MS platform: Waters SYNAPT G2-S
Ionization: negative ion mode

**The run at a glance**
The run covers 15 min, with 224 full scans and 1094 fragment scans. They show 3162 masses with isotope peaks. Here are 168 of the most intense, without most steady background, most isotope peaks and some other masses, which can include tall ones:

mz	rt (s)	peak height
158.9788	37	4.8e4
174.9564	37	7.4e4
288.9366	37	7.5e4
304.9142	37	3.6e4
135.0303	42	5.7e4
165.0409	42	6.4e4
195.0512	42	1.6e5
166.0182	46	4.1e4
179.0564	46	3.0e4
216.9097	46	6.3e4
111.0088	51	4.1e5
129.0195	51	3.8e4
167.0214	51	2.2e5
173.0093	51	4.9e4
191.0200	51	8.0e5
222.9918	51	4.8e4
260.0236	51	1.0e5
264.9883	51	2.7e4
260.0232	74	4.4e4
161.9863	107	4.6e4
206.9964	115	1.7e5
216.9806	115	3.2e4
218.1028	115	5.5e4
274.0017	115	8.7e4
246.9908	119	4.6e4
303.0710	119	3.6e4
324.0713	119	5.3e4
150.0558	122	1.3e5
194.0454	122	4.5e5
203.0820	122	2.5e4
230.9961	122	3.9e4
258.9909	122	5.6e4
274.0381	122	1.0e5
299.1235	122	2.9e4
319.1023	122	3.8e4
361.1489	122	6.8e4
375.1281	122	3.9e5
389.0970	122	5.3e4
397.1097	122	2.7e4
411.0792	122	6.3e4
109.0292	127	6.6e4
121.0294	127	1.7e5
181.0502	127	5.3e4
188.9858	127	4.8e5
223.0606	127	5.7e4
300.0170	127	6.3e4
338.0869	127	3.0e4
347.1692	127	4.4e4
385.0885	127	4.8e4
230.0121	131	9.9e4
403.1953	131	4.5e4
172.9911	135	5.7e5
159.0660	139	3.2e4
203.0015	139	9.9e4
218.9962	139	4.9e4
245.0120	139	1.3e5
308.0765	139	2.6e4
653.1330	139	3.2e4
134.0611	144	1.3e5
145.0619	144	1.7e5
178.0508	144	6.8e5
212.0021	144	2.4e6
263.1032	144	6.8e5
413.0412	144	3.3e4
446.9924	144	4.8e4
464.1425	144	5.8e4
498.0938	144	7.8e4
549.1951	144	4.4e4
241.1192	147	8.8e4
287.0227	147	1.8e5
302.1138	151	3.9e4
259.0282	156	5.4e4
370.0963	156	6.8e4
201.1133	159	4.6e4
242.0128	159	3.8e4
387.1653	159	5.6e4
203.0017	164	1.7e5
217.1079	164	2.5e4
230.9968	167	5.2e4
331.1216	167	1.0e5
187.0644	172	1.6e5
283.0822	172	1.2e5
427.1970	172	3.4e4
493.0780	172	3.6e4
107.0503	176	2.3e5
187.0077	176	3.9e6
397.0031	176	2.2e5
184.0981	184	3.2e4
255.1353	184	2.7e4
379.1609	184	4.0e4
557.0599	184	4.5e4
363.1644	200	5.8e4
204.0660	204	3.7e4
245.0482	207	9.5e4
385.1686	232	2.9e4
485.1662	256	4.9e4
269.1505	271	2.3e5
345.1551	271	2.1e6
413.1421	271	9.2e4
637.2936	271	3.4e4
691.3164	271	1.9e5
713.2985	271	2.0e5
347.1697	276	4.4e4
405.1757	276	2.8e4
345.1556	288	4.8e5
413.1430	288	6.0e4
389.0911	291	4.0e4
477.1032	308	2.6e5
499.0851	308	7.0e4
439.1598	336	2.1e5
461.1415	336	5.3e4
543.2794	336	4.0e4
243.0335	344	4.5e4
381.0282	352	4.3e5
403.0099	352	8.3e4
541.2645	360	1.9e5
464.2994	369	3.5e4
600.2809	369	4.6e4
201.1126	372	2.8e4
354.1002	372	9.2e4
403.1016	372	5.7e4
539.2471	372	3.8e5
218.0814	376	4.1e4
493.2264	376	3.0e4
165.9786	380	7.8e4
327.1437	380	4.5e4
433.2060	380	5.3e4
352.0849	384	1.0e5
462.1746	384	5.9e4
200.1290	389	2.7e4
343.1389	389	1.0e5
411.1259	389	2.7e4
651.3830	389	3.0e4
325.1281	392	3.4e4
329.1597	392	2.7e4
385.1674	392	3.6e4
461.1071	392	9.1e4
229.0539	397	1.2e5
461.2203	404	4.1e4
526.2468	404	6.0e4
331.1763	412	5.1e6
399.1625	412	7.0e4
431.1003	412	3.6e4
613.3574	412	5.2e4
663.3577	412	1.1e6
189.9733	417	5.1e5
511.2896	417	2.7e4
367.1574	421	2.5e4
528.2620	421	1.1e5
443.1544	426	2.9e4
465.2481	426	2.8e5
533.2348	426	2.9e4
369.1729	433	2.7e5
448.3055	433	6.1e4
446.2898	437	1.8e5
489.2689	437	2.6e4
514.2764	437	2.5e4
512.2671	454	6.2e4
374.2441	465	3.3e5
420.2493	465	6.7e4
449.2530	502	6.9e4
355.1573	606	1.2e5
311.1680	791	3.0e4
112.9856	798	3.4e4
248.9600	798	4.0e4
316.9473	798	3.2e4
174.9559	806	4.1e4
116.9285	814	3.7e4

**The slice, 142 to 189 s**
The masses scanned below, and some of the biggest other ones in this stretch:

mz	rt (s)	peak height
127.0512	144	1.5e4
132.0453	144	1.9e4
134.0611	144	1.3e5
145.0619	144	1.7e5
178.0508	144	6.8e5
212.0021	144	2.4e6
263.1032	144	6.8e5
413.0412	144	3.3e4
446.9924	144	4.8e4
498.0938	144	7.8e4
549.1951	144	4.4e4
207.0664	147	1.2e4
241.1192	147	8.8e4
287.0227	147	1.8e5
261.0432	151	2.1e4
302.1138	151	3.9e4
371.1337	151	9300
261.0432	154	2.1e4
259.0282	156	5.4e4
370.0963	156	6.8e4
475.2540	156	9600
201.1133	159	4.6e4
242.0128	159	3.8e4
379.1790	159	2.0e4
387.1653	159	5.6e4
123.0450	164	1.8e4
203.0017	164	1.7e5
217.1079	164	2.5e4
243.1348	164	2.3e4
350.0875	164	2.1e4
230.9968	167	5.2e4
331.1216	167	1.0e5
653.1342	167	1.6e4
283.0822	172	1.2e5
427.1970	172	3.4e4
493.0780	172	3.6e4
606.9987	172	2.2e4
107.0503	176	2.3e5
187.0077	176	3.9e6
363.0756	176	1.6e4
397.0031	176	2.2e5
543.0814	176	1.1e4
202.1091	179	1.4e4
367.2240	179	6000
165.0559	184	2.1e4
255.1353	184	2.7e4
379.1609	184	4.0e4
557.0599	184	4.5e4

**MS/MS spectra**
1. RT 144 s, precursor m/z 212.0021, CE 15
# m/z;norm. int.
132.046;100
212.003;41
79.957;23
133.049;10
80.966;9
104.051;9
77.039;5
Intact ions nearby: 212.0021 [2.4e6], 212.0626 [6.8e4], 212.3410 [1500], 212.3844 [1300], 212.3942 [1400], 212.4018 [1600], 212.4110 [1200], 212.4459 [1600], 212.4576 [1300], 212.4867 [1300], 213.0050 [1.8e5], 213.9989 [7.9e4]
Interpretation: Putatively Indoxyl sulfate (C8H7NO4S, [M-H]-): O=S(=O)(O)Oc1c[nH]c2ccccc12.
Annotated peaks: m/z 77.039 C6H5- (C2HNO4S lost); m/z 80.966 HO3S- (C8H5NO lost); m/z 104.051 C7H6N- (CO4S lost); m/z 132.046 C8H6NO- from *Oc1c[nH]c2ccccc12; m/z 212.003 precursor

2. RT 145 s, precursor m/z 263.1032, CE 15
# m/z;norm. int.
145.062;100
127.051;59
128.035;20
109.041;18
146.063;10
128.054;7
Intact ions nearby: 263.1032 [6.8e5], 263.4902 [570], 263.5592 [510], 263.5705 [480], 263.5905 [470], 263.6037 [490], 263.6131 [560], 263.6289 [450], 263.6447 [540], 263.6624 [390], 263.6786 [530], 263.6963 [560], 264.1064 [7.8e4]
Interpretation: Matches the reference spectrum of Phenylacetylglutamine. Formula C13H16N2O4, ion [M-H]-, structure N=C(O)CCC(N=C(O)Cc1ccccc1)C(=O)O.
Annotated peaks: m/z 109.041 C5H5N2O- (C8H10O3 lost); m/z 127.051 C5H7N2O2- (C8H8O2 lost); m/z 128.035 C5H6NO3- from *C(CCC(=N)O)C(=O)O; m/z 145.062 C5H9N2O3- (C8H6O lost)

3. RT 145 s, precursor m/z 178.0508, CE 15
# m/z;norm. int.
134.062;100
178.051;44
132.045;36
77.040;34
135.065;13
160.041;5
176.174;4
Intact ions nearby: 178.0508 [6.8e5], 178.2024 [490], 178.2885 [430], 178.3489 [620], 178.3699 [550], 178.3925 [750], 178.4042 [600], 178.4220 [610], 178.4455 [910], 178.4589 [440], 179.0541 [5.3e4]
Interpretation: Composition C9H8NO3-; not identified further.
Annotated peaks: m/z 77.040 C6H5- (C3H3NO3 lost); m/z 132.045 C8H6NO- (CH2O2 lost); m/z 134.062 C8H8NO- (CO2 lost); m/z 160.041 C9H6NO2- (H2O lost); m/z 178.051 precursor

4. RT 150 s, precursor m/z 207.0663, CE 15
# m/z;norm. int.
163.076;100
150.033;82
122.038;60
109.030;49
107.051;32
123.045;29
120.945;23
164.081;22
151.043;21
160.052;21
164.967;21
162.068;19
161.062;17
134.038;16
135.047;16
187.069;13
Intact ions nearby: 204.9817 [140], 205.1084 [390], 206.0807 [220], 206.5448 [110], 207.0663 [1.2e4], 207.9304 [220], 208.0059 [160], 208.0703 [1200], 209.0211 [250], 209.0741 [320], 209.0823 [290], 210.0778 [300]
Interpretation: Composition C11H11O4-; not identified further. Likely class: Phenols. Possibly formed in the source.
Annotated peaks: m/z 107.051 C7H7O- (C4H4O3 lost); m/z 109.030 C6H5O2- (C5H6O2 lost); m/z 123.045 C7H7O2- (C4H4O2 lost); m/z 161.062 C10H9O2- (CH2O2 lost); m/z 163.076 C10H11O2- (CO2 lost)

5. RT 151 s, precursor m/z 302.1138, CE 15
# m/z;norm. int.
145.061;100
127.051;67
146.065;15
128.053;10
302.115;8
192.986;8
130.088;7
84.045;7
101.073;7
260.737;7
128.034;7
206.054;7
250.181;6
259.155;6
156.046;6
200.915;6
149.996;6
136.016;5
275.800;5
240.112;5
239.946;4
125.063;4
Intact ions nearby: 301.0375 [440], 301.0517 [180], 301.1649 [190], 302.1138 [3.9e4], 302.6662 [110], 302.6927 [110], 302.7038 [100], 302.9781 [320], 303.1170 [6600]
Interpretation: Likely formula C15H17N3O4 ([M-H]-, ion C15H16N3O4-). Likely class: Carboxylic acids and derivatives.
Candidates for C15H17N3O4 [M-H]-, with the chance of each: 38% indol-3-ylacetylglutamine, NC(=O)CCC(NC(=O)Cc1c[nH]c2ccccc12)C(=O)O; 62% none of these
Annotated peaks: m/z 84.045 C4H6NO-; m/z 101.073 C4H9N2O-; m/z 127.051 C5H7N2O2- (C10H9NO2 lost); m/z 128.034 C5H6NO3- (C10H10N2O lost); m/z 145.061 C5H9N2O3- (C10H7NO lost); m/z 156.046 C10H6NO- (C5H10N2O3 lost); m/z 302.115 precursor

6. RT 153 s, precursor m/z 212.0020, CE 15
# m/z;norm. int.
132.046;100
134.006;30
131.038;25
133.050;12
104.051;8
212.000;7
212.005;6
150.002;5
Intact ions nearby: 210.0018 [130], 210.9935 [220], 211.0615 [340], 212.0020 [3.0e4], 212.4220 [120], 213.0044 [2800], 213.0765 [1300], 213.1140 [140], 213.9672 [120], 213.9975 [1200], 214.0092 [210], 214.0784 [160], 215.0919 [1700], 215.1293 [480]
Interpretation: Composition C8H6NO4S-; not identified further.
Annotated peaks: m/z 104.051 C7H6N- (CO4S lost); m/z 132.046 C8H6NO- (SO3 lost); m/z 134.006 C7H4NS- (CH2O4 lost); m/z 150.002 C7H4NOS- (CH2O3 lost); m/z 212.000 precursor

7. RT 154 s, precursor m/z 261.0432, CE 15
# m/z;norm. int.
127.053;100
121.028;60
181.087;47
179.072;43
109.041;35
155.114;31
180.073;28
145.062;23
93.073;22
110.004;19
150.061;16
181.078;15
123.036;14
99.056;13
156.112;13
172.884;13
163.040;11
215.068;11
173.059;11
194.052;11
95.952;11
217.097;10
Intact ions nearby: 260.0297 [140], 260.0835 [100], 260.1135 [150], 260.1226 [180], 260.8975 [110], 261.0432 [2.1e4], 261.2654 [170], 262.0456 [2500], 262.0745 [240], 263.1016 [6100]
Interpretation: Tentative composition C10H13O6S-. This scan alone may not settle the call. Much of the strong signal is not assigned to this ion.

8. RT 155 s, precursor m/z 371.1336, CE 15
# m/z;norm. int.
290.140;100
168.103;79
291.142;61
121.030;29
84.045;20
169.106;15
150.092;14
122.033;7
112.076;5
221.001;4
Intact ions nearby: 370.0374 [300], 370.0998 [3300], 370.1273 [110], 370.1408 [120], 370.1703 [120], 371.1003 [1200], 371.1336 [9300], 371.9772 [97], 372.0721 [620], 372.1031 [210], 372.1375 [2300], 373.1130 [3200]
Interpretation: Tentative composition C17H23O9-. This scan alone may not settle the call.

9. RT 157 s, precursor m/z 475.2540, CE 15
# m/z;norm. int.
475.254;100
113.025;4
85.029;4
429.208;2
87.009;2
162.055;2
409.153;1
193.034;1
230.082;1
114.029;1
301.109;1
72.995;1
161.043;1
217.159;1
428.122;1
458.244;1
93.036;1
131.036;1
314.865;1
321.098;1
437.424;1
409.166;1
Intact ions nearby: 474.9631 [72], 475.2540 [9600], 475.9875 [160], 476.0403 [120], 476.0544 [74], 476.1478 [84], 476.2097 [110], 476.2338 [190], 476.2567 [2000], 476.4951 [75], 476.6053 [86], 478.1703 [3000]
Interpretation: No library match. No confident formula.

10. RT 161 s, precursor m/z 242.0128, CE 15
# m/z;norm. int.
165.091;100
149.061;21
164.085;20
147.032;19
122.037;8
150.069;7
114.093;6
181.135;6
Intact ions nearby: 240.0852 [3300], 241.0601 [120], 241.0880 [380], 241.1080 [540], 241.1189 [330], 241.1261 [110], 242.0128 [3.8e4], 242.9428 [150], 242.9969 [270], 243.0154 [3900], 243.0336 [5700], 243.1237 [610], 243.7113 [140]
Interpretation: Composition C9H8NO5S-; not identified further. This scan alone may not settle the call. Much of the strong signal is not assigned to this ion.

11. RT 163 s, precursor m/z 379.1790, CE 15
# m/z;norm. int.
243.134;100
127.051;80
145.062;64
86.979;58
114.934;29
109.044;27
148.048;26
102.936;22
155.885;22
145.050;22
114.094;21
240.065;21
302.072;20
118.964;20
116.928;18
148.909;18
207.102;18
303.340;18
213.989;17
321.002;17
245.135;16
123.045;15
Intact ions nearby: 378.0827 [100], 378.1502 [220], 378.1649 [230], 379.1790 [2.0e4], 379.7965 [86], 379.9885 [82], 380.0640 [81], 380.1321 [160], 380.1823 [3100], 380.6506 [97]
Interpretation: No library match. Tentative formulas, best first: C19H28N2O4P- 0.18.

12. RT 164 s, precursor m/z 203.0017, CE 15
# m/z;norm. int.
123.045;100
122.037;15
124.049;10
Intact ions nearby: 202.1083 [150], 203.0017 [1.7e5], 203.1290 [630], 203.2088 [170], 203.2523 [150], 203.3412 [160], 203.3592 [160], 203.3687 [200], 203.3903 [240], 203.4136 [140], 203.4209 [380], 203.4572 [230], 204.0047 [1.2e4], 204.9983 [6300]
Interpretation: Likely formula C7H8O5S ([M-H]-, ion C7H7O5S-). Likely class: Organic sulfuric acids and derivatives.
Candidates for C7H8O5S [M-H]-, with the chance of each: 26% 2-Methoxyphenol sulfate, COc1ccccc1OS(=O)(=O)O; 7% 3-Methoxyphenol sulfate, COc1cccc(OS(=O)(=O)O)c1; 67% none of these
Annotated peaks: m/z 123.045 C7H7O2- (SO3 lost)

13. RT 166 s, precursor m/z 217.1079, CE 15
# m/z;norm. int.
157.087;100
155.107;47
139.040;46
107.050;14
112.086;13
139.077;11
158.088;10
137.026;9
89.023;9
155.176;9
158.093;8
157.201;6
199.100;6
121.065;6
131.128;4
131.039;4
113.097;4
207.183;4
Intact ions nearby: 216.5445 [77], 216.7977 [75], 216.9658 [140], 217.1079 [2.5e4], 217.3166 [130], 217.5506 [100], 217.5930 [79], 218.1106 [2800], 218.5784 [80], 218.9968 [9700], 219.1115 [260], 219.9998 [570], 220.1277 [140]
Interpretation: Composition C10H17O5-; not identified further.
Annotated peaks: m/z 89.023 C3H5O3- (C7H12O2 lost); m/z 107.050 C7H7O-; m/z 113.097 C7H13O- (C3H4O4 lost); m/z 121.065 C8H9O-; m/z 139.040 C7H7O3-; m/z 139.077 C8H11O2- (C2H6O3 lost); m/z 155.107 C9H15O2- (CH2O3 lost); m/z 157.087 C8H13O3- (C2H4O2 lost)

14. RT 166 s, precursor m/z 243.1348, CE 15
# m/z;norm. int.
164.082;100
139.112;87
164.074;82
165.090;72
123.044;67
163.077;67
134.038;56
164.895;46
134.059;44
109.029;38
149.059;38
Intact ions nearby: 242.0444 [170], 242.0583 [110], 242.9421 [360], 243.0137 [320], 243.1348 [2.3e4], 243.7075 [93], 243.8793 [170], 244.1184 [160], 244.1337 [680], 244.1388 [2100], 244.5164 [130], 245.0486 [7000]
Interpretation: Tentative composition C11H19N2O4-. This scan alone may not settle the call.

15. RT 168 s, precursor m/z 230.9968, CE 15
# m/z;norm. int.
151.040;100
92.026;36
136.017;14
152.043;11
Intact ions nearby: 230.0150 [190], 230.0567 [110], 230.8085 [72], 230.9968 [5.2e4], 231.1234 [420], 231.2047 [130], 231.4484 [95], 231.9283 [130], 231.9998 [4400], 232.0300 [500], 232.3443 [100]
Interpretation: Likely formula C8H8O6S ([M-H]-, ion C8H7O6S-).
Candidates for C8H8O6S [M-H]-, with the chance of each: 49% methyl-4-hydroxybenzoate O-sulfate, COC(=O)c1ccc(OS(=O)(=O)O)cc1; 4% Vanillin-4-sulfate, COc1cc(C=O)ccc1OS(=O)(=O)O; 3% COC(=O)c1cccc(OS(=O)(=O)O)c1 (in silico); 44% none of these
Annotated peaks: m/z 151.040 C8H7O3- (SO3 lost)

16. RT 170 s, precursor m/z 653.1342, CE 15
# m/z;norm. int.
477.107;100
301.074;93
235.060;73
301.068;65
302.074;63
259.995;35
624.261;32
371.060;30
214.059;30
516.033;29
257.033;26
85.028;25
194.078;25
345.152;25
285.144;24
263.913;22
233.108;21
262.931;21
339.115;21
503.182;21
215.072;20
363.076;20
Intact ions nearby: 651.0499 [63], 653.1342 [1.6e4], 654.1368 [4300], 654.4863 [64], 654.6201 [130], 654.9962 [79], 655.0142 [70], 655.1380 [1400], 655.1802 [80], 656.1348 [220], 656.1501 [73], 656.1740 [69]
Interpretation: Tentative composition C28H29O18-.
Candidates for C28H30O18 [M-H]-, with the chance of each: 20% Hesperetin 3',7-O-diglucuronide, COc1ccc(C2CC(=O)c3c(O)cc(OC4OC(C(=O)O)C(O)C(O)C4O)cc3O2)cc1OC1OC(C(=O)O)C(O)C(O)C1O; 80% none of these
Annotated peaks: m/z 215.072 C13H11O3-; m/z 235.060 C12H11O5-; m/z 257.033 C10H9O8-; m/z 301.074 C16H13O6-; m/z 345.152 C23H21O3-; m/z 363.076 C10H19O14-; m/z 371.060 C15H15O11-; m/z 477.107 C22H21O12- (C6H8O6 lost)

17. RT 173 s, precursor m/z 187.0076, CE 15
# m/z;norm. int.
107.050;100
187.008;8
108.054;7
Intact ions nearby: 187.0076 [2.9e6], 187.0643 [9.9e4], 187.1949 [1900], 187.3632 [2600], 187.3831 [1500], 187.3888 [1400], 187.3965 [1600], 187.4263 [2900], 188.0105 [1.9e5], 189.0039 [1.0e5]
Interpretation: Likely p-Cresol sulfate, Cc1ccc(OS(=O)(=O)O)cc1 (C7H8O4S, [M-H]-). Likely class: Organic sulfuric acids and derivatives.
Candidates for C7H8O4S [M-H]-, with the chance of each: 72% p-Cresol sulfate, Cc1ccc(OS(=O)(=O)O)cc1; 5% o-cresol sulfate, Cc1ccccc1OS(=O)(=O)O; 23% none of these
Annotated peaks: m/z 107.050 C7H7O- from *Oc1ccc(C)cc1; m/z 187.008 precursor

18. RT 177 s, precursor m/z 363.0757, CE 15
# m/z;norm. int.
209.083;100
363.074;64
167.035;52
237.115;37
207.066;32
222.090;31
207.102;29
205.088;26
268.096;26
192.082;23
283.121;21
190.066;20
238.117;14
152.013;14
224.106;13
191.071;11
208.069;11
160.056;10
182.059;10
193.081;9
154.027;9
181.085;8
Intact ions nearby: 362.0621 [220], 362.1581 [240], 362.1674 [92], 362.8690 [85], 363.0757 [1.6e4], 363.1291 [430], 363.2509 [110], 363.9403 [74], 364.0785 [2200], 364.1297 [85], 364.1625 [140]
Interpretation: Tentative composition C14H19O9S-.
Annotated peaks: m/z 167.035 C8H7O4- (C6H12O5S lost); m/z 191.071 C11H11O3- (C3H8O6S lost); m/z 205.088 C12H13O3- (C2H6O6S lost); m/z 207.066 C11H11O4- (C3H8O5S lost); m/z 207.102 C12H15O3- (C2H4O6S lost); m/z 209.083 C11H13O4- (C3H6O5S lost); m/z 237.115 C13H17O4- (CH2O5S lost); m/z 283.121 C14H19O6- (SO3 lost); m/z 363.074 precursor

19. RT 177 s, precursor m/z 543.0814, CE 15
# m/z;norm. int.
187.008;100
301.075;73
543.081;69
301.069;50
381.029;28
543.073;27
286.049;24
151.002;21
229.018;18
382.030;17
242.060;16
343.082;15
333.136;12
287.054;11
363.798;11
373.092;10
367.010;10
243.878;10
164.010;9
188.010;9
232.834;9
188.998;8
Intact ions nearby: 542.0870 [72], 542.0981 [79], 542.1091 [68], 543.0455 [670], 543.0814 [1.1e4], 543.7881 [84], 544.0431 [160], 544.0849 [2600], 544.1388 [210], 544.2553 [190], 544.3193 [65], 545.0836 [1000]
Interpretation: Tentative composition C22H23O14S-.
Annotated peaks: m/z 187.008 C7H7O4S-; m/z 301.069 C20H13OS-; m/z 333.136 C18H21O6-; m/z 343.082 C18H15O7- (C4H8O7S lost); m/z 367.010 C15H11O9S- (C7H12O5 lost); m/z 373.092 C19H17O8- (C3H6O6S lost); m/z 381.029 C16H13O9S- (C6H10O5 lost); m/z 543.081 precursor

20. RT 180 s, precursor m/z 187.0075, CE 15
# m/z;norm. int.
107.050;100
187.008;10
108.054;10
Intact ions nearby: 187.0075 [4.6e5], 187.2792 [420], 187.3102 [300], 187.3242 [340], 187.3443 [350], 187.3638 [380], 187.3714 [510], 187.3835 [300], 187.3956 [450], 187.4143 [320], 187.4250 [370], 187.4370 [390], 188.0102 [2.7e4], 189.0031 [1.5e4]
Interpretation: Composition C7H7O4S-; not identified further. Likely class: Organic sulfuric acids and derivatives.
Annotated peaks: m/z 107.050 C7H7O- (SO3 lost); m/z 187.008 precursor

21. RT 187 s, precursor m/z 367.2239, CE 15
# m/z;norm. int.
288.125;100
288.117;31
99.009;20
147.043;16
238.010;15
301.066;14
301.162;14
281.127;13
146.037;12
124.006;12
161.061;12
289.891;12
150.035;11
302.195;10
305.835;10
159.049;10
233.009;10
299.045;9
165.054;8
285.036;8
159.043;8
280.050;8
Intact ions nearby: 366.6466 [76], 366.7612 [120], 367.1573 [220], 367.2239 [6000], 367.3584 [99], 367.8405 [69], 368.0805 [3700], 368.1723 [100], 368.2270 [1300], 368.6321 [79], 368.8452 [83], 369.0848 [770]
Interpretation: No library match. No confident formula.

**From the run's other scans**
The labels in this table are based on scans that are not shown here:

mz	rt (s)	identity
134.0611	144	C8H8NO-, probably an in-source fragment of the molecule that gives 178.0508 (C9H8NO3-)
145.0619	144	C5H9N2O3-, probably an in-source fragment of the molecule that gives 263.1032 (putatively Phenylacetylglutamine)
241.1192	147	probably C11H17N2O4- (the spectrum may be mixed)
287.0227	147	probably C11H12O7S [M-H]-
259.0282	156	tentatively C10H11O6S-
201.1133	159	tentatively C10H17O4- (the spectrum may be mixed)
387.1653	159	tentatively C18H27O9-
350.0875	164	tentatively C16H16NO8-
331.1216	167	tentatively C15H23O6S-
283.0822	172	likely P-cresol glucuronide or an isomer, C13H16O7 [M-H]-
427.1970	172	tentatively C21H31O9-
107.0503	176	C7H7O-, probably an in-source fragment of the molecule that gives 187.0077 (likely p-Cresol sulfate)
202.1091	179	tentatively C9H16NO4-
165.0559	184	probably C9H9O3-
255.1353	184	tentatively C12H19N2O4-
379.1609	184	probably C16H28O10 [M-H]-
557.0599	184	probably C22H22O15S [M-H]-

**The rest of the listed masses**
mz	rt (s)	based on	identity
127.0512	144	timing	probably an in-source fragment of the molecule that gives 263.1032 (putatively Phenylacetylglutamine)
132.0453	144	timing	probably an in-source fragment of the molecule that gives 212.0021 (putatively Indoxyl sulfate)
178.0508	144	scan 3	C9H8NO3-
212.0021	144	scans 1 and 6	putatively Indoxyl sulfate, C8H7NO4S [M-H]-
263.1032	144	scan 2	putatively Phenylacetylglutamine, C13H16N2O4 [M-H]-
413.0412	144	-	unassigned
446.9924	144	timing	probably [2M+Na-2H]- of the molecule that gives 212.0021 (putatively Indoxyl sulfate)
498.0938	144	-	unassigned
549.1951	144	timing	probably [2M+Na-2H]- of the molecule that gives 263.1032 (putatively Phenylacetylglutamine)
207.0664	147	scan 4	C11H11O4-
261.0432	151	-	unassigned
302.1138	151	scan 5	probably C15H17N3O4 [M-H]-
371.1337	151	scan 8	tentatively C17H23O9-
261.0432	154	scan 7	tentatively C10H13O6S- (the spectrum may be mixed)
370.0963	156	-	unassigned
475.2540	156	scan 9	unassigned
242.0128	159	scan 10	probably C9H8NO5S- (the spectrum may be mixed)
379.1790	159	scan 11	unassigned
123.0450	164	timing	probably an in-source fragment of the molecule that gives 203.0017 (C7H8O5S)
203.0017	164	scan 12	probably C7H8O5S [M-H]-
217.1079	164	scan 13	C10H17O5-
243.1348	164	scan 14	tentatively C11H19N2O4-
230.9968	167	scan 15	probably C8H8O6S [M-H]-
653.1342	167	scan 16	tentatively C28H29O18-
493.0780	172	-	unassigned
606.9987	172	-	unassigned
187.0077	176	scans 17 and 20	likely p-Cresol sulfate, C7H8O4S [M-H]-
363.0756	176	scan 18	tentatively C14H19O9S-
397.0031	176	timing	probably [2M+Na-2H]- of the molecule that gives 187.0077 (likely p-Cresol sulfate)
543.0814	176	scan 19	tentatively C22H23O14S-
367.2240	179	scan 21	unassigned

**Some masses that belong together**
- At 144 s, 3 masses probably come from one molecule, putatively Indoxyl sulfate (C8H7NO4S): 212.0021 [M-H]-, 446.9924 [2M+Na-2H]- and 132.0453 fragment.
- At 144 s, 4 masses probably come from one molecule, putatively Phenylacetylglutamine (C13H16N2O4): 263.1032 [M-H]-, 549.1951 [2M+Na-2H]-, 127.0512 fragment and 145.0619 fragment.
- At 164 s, 2 masses probably come from one molecule, C7H8O5S: 203.0017 [M-H]- and 123.0450 fragment.
- At 176 s, 3 masses probably come from one molecule, likely p-Cresol sulfate (C7H8O4S): 187.0077 [M-H]-, 397.0031 [2M+Na-2H]- and 107.0503 fragment.